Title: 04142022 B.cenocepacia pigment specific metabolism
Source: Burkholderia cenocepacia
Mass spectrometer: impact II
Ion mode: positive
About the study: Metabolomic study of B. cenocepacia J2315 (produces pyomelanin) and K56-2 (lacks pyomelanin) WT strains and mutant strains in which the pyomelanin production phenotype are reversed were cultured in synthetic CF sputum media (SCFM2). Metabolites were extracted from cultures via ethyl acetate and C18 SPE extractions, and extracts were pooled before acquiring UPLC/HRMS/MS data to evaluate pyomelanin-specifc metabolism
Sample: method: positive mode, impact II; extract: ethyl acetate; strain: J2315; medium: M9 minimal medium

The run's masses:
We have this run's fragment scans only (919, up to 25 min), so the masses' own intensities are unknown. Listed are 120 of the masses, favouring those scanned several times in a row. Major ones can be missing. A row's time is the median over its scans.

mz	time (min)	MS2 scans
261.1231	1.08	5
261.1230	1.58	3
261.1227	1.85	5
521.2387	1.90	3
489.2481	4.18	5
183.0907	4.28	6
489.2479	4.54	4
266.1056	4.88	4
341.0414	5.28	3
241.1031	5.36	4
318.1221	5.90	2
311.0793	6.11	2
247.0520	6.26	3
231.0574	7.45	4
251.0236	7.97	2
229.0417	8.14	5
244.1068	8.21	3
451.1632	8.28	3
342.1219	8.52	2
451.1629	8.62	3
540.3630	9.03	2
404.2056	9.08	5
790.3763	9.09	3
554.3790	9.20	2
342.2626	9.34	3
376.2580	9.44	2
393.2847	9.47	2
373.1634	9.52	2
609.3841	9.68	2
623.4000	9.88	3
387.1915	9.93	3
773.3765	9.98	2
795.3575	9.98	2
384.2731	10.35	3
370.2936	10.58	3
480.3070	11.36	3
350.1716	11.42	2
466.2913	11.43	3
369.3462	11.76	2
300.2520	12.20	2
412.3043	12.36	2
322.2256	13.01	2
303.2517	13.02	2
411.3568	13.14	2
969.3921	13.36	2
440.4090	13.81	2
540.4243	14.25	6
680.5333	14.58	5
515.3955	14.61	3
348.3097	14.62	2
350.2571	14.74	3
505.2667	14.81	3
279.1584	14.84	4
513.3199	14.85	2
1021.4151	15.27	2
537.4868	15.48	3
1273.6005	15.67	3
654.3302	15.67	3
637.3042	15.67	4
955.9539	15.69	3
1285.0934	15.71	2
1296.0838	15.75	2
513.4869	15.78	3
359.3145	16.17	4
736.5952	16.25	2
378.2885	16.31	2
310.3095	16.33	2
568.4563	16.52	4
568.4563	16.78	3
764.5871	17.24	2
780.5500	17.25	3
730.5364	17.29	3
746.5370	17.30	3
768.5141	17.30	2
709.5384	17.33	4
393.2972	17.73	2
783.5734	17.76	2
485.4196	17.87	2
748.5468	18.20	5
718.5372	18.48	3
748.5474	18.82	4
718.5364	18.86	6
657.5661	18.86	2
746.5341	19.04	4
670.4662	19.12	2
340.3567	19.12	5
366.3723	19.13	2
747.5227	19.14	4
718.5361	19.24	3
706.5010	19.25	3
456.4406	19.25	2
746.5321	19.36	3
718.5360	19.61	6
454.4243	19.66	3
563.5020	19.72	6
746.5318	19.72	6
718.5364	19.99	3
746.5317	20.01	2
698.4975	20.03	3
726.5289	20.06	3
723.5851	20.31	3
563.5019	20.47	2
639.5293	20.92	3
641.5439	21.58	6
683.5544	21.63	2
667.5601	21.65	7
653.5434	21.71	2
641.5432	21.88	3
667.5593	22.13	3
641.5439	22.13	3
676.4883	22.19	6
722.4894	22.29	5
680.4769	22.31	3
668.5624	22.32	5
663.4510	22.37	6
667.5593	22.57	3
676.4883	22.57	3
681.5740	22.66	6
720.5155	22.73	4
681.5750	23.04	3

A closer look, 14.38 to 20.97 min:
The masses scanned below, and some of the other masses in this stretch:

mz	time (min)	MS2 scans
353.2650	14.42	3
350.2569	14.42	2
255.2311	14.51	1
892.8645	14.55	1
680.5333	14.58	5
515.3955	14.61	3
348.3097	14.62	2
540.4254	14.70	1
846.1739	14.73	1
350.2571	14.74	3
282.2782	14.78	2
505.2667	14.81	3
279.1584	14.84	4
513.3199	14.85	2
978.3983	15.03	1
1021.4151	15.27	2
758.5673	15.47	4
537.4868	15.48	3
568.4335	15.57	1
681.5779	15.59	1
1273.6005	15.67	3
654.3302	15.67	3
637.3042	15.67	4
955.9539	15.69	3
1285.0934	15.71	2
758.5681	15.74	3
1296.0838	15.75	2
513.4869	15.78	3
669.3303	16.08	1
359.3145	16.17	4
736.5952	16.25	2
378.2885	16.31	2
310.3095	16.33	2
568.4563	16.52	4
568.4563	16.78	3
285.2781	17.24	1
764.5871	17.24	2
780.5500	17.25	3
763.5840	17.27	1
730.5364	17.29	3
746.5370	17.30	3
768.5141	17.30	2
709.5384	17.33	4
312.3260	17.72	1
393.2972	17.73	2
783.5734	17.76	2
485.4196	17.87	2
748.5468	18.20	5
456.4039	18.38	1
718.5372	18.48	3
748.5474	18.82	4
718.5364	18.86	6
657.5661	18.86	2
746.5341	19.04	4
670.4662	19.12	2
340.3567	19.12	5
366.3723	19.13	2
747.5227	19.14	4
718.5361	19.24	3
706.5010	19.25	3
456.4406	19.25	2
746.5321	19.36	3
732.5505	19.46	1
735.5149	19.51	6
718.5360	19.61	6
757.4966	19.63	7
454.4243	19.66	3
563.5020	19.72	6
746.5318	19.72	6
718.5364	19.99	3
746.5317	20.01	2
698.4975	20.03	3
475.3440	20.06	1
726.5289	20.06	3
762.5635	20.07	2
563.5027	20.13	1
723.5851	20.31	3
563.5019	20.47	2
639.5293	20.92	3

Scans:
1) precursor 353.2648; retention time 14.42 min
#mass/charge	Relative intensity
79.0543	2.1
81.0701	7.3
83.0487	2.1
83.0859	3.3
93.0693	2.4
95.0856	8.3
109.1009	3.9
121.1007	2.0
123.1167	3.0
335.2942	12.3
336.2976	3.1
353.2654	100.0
Best ion formula, uncertain: C19H38NaO4+. Another ion of the same compound would help confirm this.
Peaks:
79.0543: C6H7+
81.0701: C6H9+
83.0487: C5H7O+
83.0859: C6H11+
93.0693: C7H9+
95.0856: C7H11+
109.1009: C8H13+
121.1007: C9H13+
123.1167: C9H15+
353.2654: precursor

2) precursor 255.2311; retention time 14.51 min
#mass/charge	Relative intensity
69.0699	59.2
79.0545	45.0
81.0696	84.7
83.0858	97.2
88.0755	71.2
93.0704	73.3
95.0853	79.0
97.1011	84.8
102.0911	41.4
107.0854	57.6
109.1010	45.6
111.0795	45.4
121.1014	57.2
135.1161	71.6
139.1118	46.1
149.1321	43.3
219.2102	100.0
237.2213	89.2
Ion formula C16H31O2+; adduct and structure open.
Possible structures for C16H30O2 [M+H]+ (probability):
5-hexadecanolide, CCCCCCCCCCCC1CCCC(=O)O1 (0.07)
5-Dodecyldihydro-2(3H)-furanone, CCCCCCCCCCCCC1CCC(=O)O1 (0.04)
none of these (0.89)
Peaks:
69.0699: C5H9+
79.0545: C6H7+
81.0696: C6H9+
83.0858: C6H11+
93.0704: C7H9+
95.0853: C7H11+
97.1011: C7H13+
107.0854: C8H11+
109.1010: C8H13+
111.0795: C7H11O+
121.1014: C9H13+
135.1161: C10H15+
139.1118: C9H15O+
219.2102: C16H27+ loss of 2 H2O
237.2213: C16H29O+ loss of H2O

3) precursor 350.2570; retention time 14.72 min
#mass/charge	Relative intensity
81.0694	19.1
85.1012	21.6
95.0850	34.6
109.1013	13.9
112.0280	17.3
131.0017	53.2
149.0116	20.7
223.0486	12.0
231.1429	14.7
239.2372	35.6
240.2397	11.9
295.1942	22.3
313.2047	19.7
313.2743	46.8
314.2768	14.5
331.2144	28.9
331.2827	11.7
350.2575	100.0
By mass alone: 109.1013 C8H13+, 95.0850 C7H11+, 85.1012 C6H13+, 81.0694 C6H9+.

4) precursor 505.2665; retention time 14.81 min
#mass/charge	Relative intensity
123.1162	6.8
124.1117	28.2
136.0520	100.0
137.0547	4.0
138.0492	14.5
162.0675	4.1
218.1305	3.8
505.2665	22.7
By mass alone: 124.1117 C8H14N+, 123.1162 C9H15+.

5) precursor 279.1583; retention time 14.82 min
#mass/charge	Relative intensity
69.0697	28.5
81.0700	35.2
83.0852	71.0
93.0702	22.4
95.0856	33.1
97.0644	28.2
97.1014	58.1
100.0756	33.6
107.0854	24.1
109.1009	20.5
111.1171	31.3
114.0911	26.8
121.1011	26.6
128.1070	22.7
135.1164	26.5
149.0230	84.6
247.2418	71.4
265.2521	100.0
Likely formula C16H22O4 ([M+H]+, ion C16H23O4+).
Possible structures for C16H22O4 [M+H]+ (probability):
Dibutyl phthalate, CCCCOC(=O)c1ccccc1C(=O)OCCCC (0.11)
Diisobutyl phthalate, CC(C)COC(=O)c1ccccc1C(=O)OCC(C)C (0.06)
none of these (0.83)
Peaks:
69.0697: C5H9+
81.0700: C6H9+
83.0852: C6H11+
93.0702: C7H9+
95.0856: C7H11+
97.0644: C6H9O+
97.1014: C7H13+
107.0854: C8H11+
109.1009: C8H13+
111.1171: C8H15+
121.1011: C9H13+
135.1164: C10H15+
149.0230: C8H5O3+

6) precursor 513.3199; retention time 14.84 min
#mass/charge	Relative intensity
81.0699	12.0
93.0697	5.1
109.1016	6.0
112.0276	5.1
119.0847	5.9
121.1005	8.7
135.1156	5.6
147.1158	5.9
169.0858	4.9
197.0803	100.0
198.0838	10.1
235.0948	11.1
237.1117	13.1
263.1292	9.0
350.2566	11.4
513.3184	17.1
By mass alone: 147.1158 C11H15+, 121.1005 C9H13+, 119.0847 C9H11+, 109.1016 C8H13+, 93.0697 C7H9+, 81.0699 C6H9+.

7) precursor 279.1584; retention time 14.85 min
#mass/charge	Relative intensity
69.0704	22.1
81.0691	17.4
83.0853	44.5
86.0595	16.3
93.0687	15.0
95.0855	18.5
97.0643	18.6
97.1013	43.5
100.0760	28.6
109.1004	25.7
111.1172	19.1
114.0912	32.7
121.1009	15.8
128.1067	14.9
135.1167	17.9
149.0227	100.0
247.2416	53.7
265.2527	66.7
Likely formula C16H22O4 ([M+H]+, ion C16H23O4+). Likely class: Benzene and substituted derivatives.
Possible structures for C16H22O4 [M+H]+ (probability):
Dibutyl phthalate, CCCCOC(=O)c1ccccc1C(=O)OCCCC (0.15)
Diisobutyl phthalate, CC(C)COC(=O)c1ccccc1C(=O)OCC(C)C (0.09)
none of these (0.76)
Peaks:
69.0704: C5H9+
81.0691: C6H9+
83.0853: C6H11+
93.0687: C7H9+
95.0855: C7H11+
97.0643: C6H9O+
97.1013: C7H13+
109.1004: C8H13+
111.1172: C8H15+
121.1009: C9H13+
135.1167: C10H15+
149.0227: C8H5O3+

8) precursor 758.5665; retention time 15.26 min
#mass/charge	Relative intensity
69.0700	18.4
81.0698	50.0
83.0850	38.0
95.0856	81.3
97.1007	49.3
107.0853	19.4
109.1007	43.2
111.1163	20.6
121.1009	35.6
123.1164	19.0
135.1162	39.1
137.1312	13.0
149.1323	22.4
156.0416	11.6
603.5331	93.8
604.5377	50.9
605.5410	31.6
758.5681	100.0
Best ion formula, uncertain: C42H81NO8P+.
Peaks:
69.0700: C5H9+
81.0698: C6H9+
83.0850: C6H11+
95.0856: C7H11+
97.1007: C7H13+
107.0853: C8H11+
109.1007: C8H13+
111.1163: C8H15+
121.1009: C9H13+
123.1164: C9H15+
135.1162: C10H15+
137.1312: C10H17+
149.1323: C11H17+
156.0416: C3H11NO4P+
603.5331: C39H71O4+
604.5377: C39H72O4+•
758.5681: precursor

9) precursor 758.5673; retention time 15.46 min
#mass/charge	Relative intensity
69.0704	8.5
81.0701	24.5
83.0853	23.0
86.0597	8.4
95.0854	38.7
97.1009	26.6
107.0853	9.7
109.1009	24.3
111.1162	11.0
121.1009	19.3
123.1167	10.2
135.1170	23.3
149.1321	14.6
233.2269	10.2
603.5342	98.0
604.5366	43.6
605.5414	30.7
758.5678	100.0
Ion formula C42H81NO8P+; adduct and structure open. Likely class: Glycerophospholipids.
Peaks:
69.0704: C5H9+
81.0701: C6H9+
83.0853: C6H11+
86.0597: C4H8NO+
95.0854: C7H11+
97.1009: C7H13+
107.0853: C8H11+
109.1009: C8H13+
111.1162: C8H15+
121.1009: C9H13+
123.1167: C9H15+
135.1170: C10H15+
149.1321: C11H17+
233.2269: C17H29+
603.5342: C39H71O4+
758.5678: precursor

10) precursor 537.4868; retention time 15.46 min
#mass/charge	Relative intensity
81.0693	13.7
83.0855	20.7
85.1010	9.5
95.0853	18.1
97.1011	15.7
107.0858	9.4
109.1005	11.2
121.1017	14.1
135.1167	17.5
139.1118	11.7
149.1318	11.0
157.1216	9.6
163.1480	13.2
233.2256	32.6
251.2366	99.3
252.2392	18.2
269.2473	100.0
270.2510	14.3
Ion formula C34H65O4+; adduct and structure open. Likely class: Fatty Acyls.
Peaks:
81.0693: C6H9+
83.0855: C6H11+
85.1010: C6H13+
95.0853: C7H11+
97.1011: C7H13+
107.0858: C8H11+
109.1005: C8H13+
121.1017: C9H13+
135.1167: C10H15+
139.1118: C9H15O+
149.1318: C11H17+
157.1216: C9H17O2+
163.1480: C12H19+
233.2256: C17H29+
251.2366: C17H31O+
269.2473: C17H33O2+

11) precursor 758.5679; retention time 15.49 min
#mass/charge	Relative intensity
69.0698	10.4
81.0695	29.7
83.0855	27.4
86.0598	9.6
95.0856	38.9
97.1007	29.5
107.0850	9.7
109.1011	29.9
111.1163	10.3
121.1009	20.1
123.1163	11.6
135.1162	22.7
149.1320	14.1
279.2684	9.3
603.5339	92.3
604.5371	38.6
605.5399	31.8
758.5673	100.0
Best ion formula, uncertain: C42H81NO8P+.
Peaks:
69.0698: C5H9+
81.0695: C6H9+
83.0855: C6H11+
86.0598: C4H8NO+
95.0856: C7H11+
97.1007: C7H13+
107.0850: C8H11+
109.1011: C8H13+
111.1163: C8H15+
121.1009: C9H13+
123.1163: C9H15+
135.1162: C10H15+
149.1320: C11H17+
279.2684: C19H35O+
603.5339: C39H71O4+
758.5673: precursor

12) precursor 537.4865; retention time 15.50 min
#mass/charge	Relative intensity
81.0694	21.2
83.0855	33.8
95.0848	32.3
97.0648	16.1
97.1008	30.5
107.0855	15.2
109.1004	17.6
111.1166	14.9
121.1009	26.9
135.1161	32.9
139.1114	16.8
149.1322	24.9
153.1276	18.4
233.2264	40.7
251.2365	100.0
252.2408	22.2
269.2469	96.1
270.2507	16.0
Ion formula C34H65O4+; adduct and structure open. Likely class: Fatty Acyls.
Peaks:
81.0694: C6H9+
83.0855: C6H11+
95.0848: C7H11+
97.0648: C6H9O+
97.1008: C7H13+
107.0855: C8H11+
109.1004: C8H13+
111.1166: C8H15+
121.1009: C9H13+
135.1161: C10H15+
139.1114: C9H15O+
149.1322: C11H17+
153.1276: C10H17O+
233.2264: C17H29+
251.2365: C17H31O+
269.2469: C17H33O2+

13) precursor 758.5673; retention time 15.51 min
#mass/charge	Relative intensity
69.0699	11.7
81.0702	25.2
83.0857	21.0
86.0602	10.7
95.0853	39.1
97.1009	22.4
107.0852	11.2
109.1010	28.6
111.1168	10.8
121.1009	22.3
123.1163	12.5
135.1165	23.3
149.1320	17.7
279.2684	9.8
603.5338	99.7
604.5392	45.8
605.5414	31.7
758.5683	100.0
Best ion formula, uncertain: C42H81NO8P+.
Peaks:
69.0699: C5H9+
81.0702: C6H9+
83.0857: C6H11+
86.0602: C4H8NO+
95.0853: C7H11+
97.1009: C7H13+
107.0852: C8H11+
109.1010: C8H13+
111.1168: C8H15+
121.1009: C9H13+
123.1163: C9H15+
135.1165: C10H15+
149.1320: C11H17+
279.2684: C19H35O+
603.5338: C39H71O4+
758.5683: precursor

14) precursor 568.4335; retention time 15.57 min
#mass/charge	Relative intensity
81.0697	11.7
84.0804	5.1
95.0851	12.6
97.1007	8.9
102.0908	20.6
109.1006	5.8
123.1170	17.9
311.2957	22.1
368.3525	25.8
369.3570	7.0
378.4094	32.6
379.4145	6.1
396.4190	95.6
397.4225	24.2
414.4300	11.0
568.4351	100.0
Tentative formulas, best first: C36H58NO4+, score 0.70. If C36H58NO4+: fragment formulas: 378.4094 C26H52N+, 368.3525 C23H46NO2+, 311.2957 C20H39O2+, 123.1170 C9H15+, 109.1006 C8H13+, 102.0908 C5H12NO+, 97.1007 C7H13+, 95.0851 C7H11+, 84.0804 C5H10N+, 81.0697 C6H9+.

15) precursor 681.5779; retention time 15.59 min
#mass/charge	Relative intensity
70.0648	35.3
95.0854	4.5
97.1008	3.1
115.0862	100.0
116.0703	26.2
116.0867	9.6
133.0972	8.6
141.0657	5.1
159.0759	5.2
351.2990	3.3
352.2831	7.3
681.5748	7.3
[M+H]+ of C40H76N2O6; a weak lead is CCCCCCCCCCCCCC(CC(=O)NC(CCCN)C(=O)O)OC(=O)CC(O)CCCCCCCC1CC1CCCCCC or something close to it. Likely class: Carboxylic acids and derivatives.
Peaks:
70.0648: C4H8N+
95.0854: C7H11+
115.0862: C5H11N2O+
116.0703: C5H10NO2+
133.0972: C5H13N2O2+
141.0657: C6H9N2O2+
159.0759: C6H11N2O3+
352.2831: C21H38NO3+
681.5748: precursor

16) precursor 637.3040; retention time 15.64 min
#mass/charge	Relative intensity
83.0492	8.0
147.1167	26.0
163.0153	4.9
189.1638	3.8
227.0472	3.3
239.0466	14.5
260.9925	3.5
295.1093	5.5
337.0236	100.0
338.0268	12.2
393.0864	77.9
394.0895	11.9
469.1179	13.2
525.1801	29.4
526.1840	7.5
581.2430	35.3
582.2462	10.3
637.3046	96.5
Best ion formula, uncertain: C33H51O8P2+.
Possible structures for C33H50O8P2 [M+H]+ (probability):
CC(C)(C)c1ccc(OP2(=O)OCC3(CO2)COP(=O)(Oc2ccc(C(C)(C)C)cc2C(C)(C)C)OC3)c(C(C)(C)C)c1 (0.47)
none of these (0.53)
Peaks:
83.0492: C5H7O+
147.1167: C11H15+
163.0153: C5H8O4P+
239.0466: C11H12O4P+
295.1093: C15H20O4P+
393.0864: C15H23O8P2+
469.1179: C21H27O8P2+
525.1801: C25H35O8P2+
581.2430: C29H43O8P2+ loss of C4H8
637.3046: precursor

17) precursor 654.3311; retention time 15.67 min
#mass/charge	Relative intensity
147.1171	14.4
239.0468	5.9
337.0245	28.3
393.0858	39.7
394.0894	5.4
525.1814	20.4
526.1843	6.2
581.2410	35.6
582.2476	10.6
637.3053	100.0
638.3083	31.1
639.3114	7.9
Tentatively CC(C)(C)c1ccc(OP2(=O)OCC3(CO2)COP(=O)(Oc2ccc(C(C)(C)C)cc2C(C)(C)C)OC3)c(C(C)(C)C)c1 (C33H50O8P2, [M+NH4]+). This scan alone may not settle the call.
Possible structures for C33H50O8P2 [M+NH4]+ (probability):
CC(C)(C)c1ccc(OP2(=O)OCC3(CO2)COP(=O)(Oc2ccc(C(C)(C)C)cc2C(C)(C)C)OC3)c(C(C)(C)C)c1 (0.56)
none of these (0.44)
Peaks:
147.1171: C11H15+
239.0468: C11H12O4P+
393.0858: C15H23O8P2+
525.1814: C25H35O8P2+
581.2410: C29H43O8P2+ loss of C4H11N
582.2476: C29H44O8P2+•
637.3053: C33H51O8P2+ loss of NH3

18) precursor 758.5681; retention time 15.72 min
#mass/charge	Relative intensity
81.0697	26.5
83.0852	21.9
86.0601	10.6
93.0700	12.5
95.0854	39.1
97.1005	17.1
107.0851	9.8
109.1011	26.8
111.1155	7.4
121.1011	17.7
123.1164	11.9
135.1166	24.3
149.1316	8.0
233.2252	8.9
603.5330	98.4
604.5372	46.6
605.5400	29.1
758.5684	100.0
Best ion formula, uncertain: C42H81NO8P+.
Peaks:
81.0697: C6H9+
83.0852: C6H11+
86.0601: C4H8NO+
93.0700: C7H9+
95.0854: C7H11+
97.1005: C7H13+
107.0851: C8H11+
109.1011: C8H13+
121.1011: C9H13+
123.1164: C9H15+
135.1166: C10H15+
149.1316: C11H17+
233.2252: C17H29+
603.5330: C39H71O4+
758.5684: precursor

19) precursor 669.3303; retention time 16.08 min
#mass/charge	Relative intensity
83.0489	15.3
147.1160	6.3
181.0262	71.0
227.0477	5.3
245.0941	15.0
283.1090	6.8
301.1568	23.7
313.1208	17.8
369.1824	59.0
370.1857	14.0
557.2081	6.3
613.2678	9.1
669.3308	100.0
Best ion formula, uncertain: C34H55O9P2+.
Peaks:
83.0489: C5H7O+
147.1160: C11H15+
181.0262: C5H10O5P+
245.0941: C11H18O4P+
283.1090: C14H20O4P+
369.1824: C19H30O5P+
557.2081: C26H39O9P2+
613.2678: C30H47O9P2+ loss of C4H8
669.3308: precursor

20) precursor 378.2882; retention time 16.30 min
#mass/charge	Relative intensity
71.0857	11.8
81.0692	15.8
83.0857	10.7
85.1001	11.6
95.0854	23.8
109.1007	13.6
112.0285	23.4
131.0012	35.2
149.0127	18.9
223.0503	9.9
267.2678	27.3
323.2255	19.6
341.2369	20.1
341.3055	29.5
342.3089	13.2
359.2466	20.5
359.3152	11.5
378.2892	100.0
By mass alone: 109.1007 C8H13+, 95.0854 C7H11+, 85.1001 C6H13+, 83.0857 C6H11+, 81.0692 C6H9+, 71.0857 C5H11+.

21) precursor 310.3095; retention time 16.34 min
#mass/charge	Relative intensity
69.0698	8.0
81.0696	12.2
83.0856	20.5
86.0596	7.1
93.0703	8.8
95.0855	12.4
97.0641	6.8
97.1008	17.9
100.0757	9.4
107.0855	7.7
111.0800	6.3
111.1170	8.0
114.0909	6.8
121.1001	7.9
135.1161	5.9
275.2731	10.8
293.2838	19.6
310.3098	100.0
Likely formula C20H39NO ([M+H]+, ion C20H40NO+).
Peaks:
69.0698: C5H9+
81.0696: C6H9+
83.0856: C6H11+
86.0596: C4H8NO+
93.0703: C7H9+
95.0855: C7H11+
97.0641: C6H9O+
97.1008: C7H13+
100.0757: C5H10NO+
107.0855: C8H11+
111.0800: C7H11O+
111.1170: C8H15+
114.0909: C6H12NO+
121.1001: C9H13+
135.1161: C10H15+
275.2731: C20H35+ loss of H2O + NH3
293.2838: C20H37O+ loss of NH3
310.3098: precursor

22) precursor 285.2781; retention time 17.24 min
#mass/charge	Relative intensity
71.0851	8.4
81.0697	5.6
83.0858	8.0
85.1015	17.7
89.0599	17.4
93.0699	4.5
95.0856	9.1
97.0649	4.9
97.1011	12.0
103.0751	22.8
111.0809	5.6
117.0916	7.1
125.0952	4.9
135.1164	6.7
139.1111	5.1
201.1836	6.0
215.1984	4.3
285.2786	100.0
[M+H]+ of C18H36O2; a weak lead is stearic acid, CCCCCCCCCCCCCCCCCC(=O)O or something close to it. Likely class: Fatty Acyls.
Peaks:
71.0851: C5H11+
81.0697: C6H9+
83.0858: C6H11+
85.1015: C6H13+
93.0699: C7H9+
95.0856: C7H11+
97.0649: C6H9O+
97.1011: C7H13+
103.0751: C5H11O2+
111.0809: C7H11O+
117.0916: C6H13O2+
125.0952: C8H13O+
135.1164: C10H15+
139.1111: C9H15O+
201.1836: C12H25O2+ loss of C6H12
285.2786: precursor

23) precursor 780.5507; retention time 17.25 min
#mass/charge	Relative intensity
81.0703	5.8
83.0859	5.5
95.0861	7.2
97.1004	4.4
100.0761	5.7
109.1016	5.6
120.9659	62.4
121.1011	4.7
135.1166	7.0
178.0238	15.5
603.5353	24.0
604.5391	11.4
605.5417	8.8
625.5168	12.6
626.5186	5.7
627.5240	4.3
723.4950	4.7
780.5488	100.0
Ion formula C42H80NNaO8P+; adduct and structure open. Likely class: Glycerophospholipids.
Peaks:
81.0703: C6H9+
83.0859: C6H11+
95.0861: C7H11+
97.1004: C7H13+
100.0761: C5H10NO+
109.1016: C8H13+
121.1011: C9H13+
135.1166: C10H15+
178.0238: C3H10NNaO4P+
603.5353: C39H71O4+
780.5488: precursor

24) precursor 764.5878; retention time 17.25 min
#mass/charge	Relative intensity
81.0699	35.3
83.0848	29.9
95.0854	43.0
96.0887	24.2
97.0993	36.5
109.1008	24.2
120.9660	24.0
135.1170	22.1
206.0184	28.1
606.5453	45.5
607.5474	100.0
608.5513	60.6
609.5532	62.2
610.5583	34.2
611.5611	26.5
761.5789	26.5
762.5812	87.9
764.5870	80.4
By mass alone: 135.1170 C10H15+, 109.1008 C8H13+, 95.0854 C7H11+, 83.0848 C6H11+, 81.0699 C6H9+.

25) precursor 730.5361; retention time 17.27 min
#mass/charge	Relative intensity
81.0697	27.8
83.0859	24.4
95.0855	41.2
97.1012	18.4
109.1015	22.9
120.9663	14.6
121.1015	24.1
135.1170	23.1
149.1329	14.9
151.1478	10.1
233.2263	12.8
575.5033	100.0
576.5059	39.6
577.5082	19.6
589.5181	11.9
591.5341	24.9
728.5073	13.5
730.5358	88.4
Best ion formula, uncertain: C40H77NO8P+. Likely class: Glycerophospholipids.
Peaks:
81.0697: C6H9+
83.0859: C6H11+
95.0855: C7H11+
97.1012: C7H13+
109.1015: C8H13+
121.1015: C9H13+
135.1170: C10H15+
149.1329: C11H17+
151.1478: C11H19+
233.2263: C17H29+
575.5033: C37H67O4+
589.5181: C38H69O4+
591.5341: C38H71O4+
730.5358: precursor

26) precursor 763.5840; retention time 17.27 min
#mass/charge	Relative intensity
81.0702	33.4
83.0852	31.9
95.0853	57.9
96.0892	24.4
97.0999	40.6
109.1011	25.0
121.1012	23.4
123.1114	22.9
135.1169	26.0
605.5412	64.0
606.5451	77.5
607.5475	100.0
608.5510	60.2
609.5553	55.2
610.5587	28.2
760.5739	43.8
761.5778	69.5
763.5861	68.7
By mass alone: 135.1169 C10H15+, 121.1012 C9H13+, 109.1011 C8H13+, 95.0853 C7H11+, 83.0852 C6H11+, 81.0702 C6H9+.

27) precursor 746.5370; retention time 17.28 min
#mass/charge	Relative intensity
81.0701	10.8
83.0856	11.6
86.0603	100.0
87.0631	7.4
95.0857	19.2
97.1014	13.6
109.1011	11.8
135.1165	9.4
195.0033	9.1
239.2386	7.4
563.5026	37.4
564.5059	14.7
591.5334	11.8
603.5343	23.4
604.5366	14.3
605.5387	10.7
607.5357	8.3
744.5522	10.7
By mass alone: 135.1165 C10H15+, 109.1011 C8H13+, 97.1014 C7H13+, 95.0857 C7H11+, 86.0603 C4H8NO+, 83.0856 C6H11+, 81.0701 C6H9+.

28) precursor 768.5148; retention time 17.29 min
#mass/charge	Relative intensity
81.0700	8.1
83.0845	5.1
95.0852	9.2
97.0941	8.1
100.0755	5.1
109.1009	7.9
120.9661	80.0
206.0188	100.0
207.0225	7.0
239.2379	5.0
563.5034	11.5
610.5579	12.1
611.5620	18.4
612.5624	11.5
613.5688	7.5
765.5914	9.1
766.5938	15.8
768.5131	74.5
By mass alone: 109.1009 C8H13+, 95.0852 C7H11+, 83.0845 C6H11+, 81.0700 C6H9+.

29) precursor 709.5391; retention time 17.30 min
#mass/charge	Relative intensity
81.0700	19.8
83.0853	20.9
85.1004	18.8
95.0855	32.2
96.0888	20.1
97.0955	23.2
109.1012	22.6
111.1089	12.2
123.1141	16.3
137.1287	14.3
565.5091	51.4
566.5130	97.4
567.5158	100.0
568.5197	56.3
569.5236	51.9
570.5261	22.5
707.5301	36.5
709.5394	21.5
Mass differences fit C2H8NO4P to 568.5197. By mass alone: 109.1012 C8H13+, 95.0855 C7H11+, 85.1004 C6H13+, 83.0853 C6H11+, 81.0700 C6H9+.

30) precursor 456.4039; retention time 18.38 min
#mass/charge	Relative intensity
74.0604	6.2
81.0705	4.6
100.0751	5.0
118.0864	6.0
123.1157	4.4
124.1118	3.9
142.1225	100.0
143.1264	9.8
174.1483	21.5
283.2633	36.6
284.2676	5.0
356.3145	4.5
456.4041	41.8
Best ion formula, uncertain: C27H54NO4+.
Peaks:
74.0604: C3H8NO+
81.0705: C6H9+
100.0751: C5H10NO+
118.0864: C5H12NO2+
123.1157: C9H15+
142.1225: C8H16NO+
174.1483: C9H20NO2+
283.2633: C18H35O2+
356.3145: C21H42NO3+
456.4041: precursor

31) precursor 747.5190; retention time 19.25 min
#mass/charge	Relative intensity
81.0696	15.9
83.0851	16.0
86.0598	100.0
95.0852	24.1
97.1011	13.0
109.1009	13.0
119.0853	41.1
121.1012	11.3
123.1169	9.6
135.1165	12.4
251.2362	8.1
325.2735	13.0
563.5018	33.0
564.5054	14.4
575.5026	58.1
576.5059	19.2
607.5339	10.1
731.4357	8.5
By mass alone: 135.1165 C10H15+, 123.1169 C9H15+, 121.1012 C9H13+, 119.0853 C9H11+, 109.1009 C8H13+, 97.1011 C7H13+, 95.0852 C7H11+, 86.0598 C4H8NO+, 83.0851 C6H11+, 81.0696 C6H9+.

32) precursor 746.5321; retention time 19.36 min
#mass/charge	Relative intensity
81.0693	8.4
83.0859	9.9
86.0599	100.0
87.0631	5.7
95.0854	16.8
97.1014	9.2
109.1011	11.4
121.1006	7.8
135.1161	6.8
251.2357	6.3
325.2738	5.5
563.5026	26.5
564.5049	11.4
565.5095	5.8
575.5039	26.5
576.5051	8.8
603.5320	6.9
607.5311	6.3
By mass alone: 135.1161 C10H15+, 121.1006 C9H13+, 109.1011 C8H13+, 97.1014 C7H13+, 95.0854 C7H11+, 86.0599 C4H8NO+, 83.0859 C6H11+, 81.0693 C6H9+. Tentative formulas, best first: C40H77NO9P+, score 0.47.

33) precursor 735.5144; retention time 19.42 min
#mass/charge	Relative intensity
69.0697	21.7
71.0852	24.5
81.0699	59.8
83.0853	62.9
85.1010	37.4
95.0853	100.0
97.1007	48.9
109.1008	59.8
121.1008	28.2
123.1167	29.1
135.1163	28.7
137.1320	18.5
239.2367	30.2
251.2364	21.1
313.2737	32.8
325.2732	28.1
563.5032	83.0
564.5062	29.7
Best ion formula, uncertain: C39H76O10P+.
Peaks:
69.0697: C5H9+
71.0852: C5H11+
81.0699: C6H9+
83.0853: C6H11+
85.1010: C6H13+
95.0853: C7H11+
97.1007: C7H13+
109.1008: C8H13+
121.1008: C9H13+
123.1167: C9H15+
135.1163: C10H15+
137.1320: C10H17+
239.2367: C16H31O+
251.2364: C17H31O+
313.2737: C19H37O3+
325.2732: C20H37O3+
563.5032: C36H67O4+

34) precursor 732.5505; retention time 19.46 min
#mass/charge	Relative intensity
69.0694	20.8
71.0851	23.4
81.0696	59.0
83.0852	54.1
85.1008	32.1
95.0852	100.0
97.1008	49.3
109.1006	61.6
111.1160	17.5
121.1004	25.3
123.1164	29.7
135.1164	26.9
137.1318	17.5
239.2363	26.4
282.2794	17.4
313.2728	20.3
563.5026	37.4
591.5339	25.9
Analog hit: PE 34:1 | [M+H]+ | delta +14.0157 | +CH2. 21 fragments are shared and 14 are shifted. Likely C40H78NO8P, observed as [M+H]+. Likely change: one more CH2 (methylated form or homolog). The scaffold is a hypothesis.
Peaks:
69.0694: C5H9+
71.0851: C5H11+
81.0696: C6H9+
83.0852: C6H11+
85.1008: C6H13+
95.0852: C7H11+
97.1008: C7H13+
109.1006: C8H13+
111.1160: C8H15+
121.1004: C9H13+
123.1164: C9H15+
135.1164: C10H15+
137.1318: C10H17+
239.2363: C16H31O+
282.2794: C18H36NO+
313.2728: C19H37O3+
591.5339: C38H71O4+

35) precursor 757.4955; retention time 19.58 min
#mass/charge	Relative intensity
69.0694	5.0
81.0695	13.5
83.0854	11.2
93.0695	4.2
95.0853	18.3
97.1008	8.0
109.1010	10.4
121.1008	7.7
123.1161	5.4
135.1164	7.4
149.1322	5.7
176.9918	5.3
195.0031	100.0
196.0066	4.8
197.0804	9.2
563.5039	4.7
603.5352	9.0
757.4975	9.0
Likely formula C39H75O10P ([M+Na]+, ion C39H75NaO10P+). Likely class: Glycerophospholipids.
Peaks:
69.0694: C5H9+
81.0695: C6H9+
83.0854: C6H11+
93.0695: C7H9+
95.0853: C7H11+
97.1008: C7H13+
109.1010: C8H13+
121.1008: C9H13+
123.1161: C9H15+
135.1164: C10H15+
149.1322: C11H17+
176.9918: C3H7NaO5P+
195.0031: C3H9NaO6P+
197.0804: C10H13O4+
563.5039: C36H67O4+
757.4975: precursor

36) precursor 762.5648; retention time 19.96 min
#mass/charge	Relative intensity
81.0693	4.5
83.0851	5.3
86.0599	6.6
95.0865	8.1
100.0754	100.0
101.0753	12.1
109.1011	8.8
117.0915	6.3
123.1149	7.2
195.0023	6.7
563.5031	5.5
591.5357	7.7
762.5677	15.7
By mass alone: 117.0915 C6H13O2+, 109.1011 C8H13+, 86.0599 C4H8NO+, 83.0851 C6H11+.

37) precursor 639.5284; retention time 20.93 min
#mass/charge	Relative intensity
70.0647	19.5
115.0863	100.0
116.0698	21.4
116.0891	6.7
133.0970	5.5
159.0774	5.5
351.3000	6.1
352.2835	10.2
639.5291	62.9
Likely formula C37H70N2O6 ([M+H]+, ion C37H71N2O6+). Likely class: Carboxylic acids and derivatives.
Peaks:
70.0647: C4H8N+
115.0863: C5H11N2O+
116.0698: C5H10NO2+
133.0970: C5H13N2O2+
351.3000: C21H39N2O2+
352.2835: C21H38NO3+
639.5291: precursor

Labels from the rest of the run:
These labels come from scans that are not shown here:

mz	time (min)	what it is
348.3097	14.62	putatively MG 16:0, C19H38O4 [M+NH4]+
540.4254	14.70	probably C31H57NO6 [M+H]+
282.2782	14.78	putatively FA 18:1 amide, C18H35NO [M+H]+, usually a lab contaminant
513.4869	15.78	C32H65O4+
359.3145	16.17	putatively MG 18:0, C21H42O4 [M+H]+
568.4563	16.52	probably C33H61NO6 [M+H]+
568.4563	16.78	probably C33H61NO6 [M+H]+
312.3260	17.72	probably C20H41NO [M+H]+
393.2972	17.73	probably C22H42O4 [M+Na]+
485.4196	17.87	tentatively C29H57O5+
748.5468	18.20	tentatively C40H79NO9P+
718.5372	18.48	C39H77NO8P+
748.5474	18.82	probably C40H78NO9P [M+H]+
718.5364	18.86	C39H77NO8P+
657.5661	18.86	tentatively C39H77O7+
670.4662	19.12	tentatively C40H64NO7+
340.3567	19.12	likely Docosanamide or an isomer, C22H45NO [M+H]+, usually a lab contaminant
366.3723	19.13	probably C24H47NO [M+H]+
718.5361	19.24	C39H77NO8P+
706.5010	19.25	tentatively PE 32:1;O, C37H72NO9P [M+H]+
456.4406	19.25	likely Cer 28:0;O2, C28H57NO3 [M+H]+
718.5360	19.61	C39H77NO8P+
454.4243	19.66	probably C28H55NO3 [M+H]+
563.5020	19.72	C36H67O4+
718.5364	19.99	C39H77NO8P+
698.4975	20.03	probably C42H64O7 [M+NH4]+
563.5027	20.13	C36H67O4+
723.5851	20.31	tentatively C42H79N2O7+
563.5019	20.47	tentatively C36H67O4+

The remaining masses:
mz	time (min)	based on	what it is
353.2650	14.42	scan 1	tentatively C19H38NaO4+
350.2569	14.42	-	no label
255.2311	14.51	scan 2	C16H31O2+
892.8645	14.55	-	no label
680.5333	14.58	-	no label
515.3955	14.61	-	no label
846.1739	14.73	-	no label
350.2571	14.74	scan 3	no label
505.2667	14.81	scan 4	no label
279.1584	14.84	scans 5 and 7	probably C16H22O4 [M+H]+
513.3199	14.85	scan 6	no label
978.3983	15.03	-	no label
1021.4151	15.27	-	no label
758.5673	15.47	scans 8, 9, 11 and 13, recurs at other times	tentatively C42H81NO8P+ (perhaps background, or a peak's tail)
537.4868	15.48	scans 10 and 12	C34H65O4+
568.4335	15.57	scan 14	no label
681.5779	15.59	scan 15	tentatively CCCCCCCCCCCCCC(CC(=O)NC(CCCN)C(=O)O)OC(=O)CC(O)CCCCCCCC1CC1CCCCCC or an isomer, C40H76N2O6 [M+H]+
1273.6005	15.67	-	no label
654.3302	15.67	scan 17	tentatively CC(C)(C)c1ccc(OP2(=O)OCC3(CO2)COP(=O)(Oc2ccc(C(C)(C)C)cc2C(C)(C)C)OC3)c(C(C)(C)C)c1, C33H50O8P2 [M+NH4]+, usually a lab contaminant
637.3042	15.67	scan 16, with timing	probably [M+H]+ of the molecule that gives 654.3302 (C33H50O8P2), usually a lab contaminant
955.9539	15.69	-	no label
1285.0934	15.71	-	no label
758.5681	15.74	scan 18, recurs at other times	tentatively C42H81NO8P+ (perhaps background, or a peak's tail)
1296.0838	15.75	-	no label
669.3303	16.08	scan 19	tentatively C34H55O9P2+
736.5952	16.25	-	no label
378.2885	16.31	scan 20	no label
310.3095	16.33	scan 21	probably C20H39NO [M+H]+
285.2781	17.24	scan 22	tentatively stearic acid or an isomer, C18H36O2 [M+H]+
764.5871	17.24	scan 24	no label
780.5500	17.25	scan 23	C42H80NNaO8P+
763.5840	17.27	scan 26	no label
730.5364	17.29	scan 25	tentatively C40H77NO8P+
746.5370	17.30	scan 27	no label
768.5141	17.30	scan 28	no label
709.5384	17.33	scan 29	no label
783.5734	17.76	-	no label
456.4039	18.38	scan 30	tentatively C27H54NO4+
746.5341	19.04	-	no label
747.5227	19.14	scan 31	no label
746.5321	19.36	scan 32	no label
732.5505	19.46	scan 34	probably C40H78NO8P [M+H]+
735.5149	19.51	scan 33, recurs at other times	tentatively C39H76O10P+ (perhaps background, or a peak's tail)
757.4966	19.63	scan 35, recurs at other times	probably C39H75O10P [M+Na]+ (perhaps background, or a peak's tail)
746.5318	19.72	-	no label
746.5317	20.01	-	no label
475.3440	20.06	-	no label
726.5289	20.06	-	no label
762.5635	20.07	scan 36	no label
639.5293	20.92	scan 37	probably C37H70N2O6 [M+H]+

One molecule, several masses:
- At 15.67 min, 2 masses probably come from one molecule, tentatively CC(C)(C)c1ccc(OP2(=O)OCC3(CO2)COP(=O)(Oc2ccc(C(C)(C)C)cc2C(C)(C)C)OC3)c(C(C)(C)C)c1 (C33H50O8P2), usually a lab contaminant: 654.3302 [M+NH4]+ and 637.3042 [M+H]+.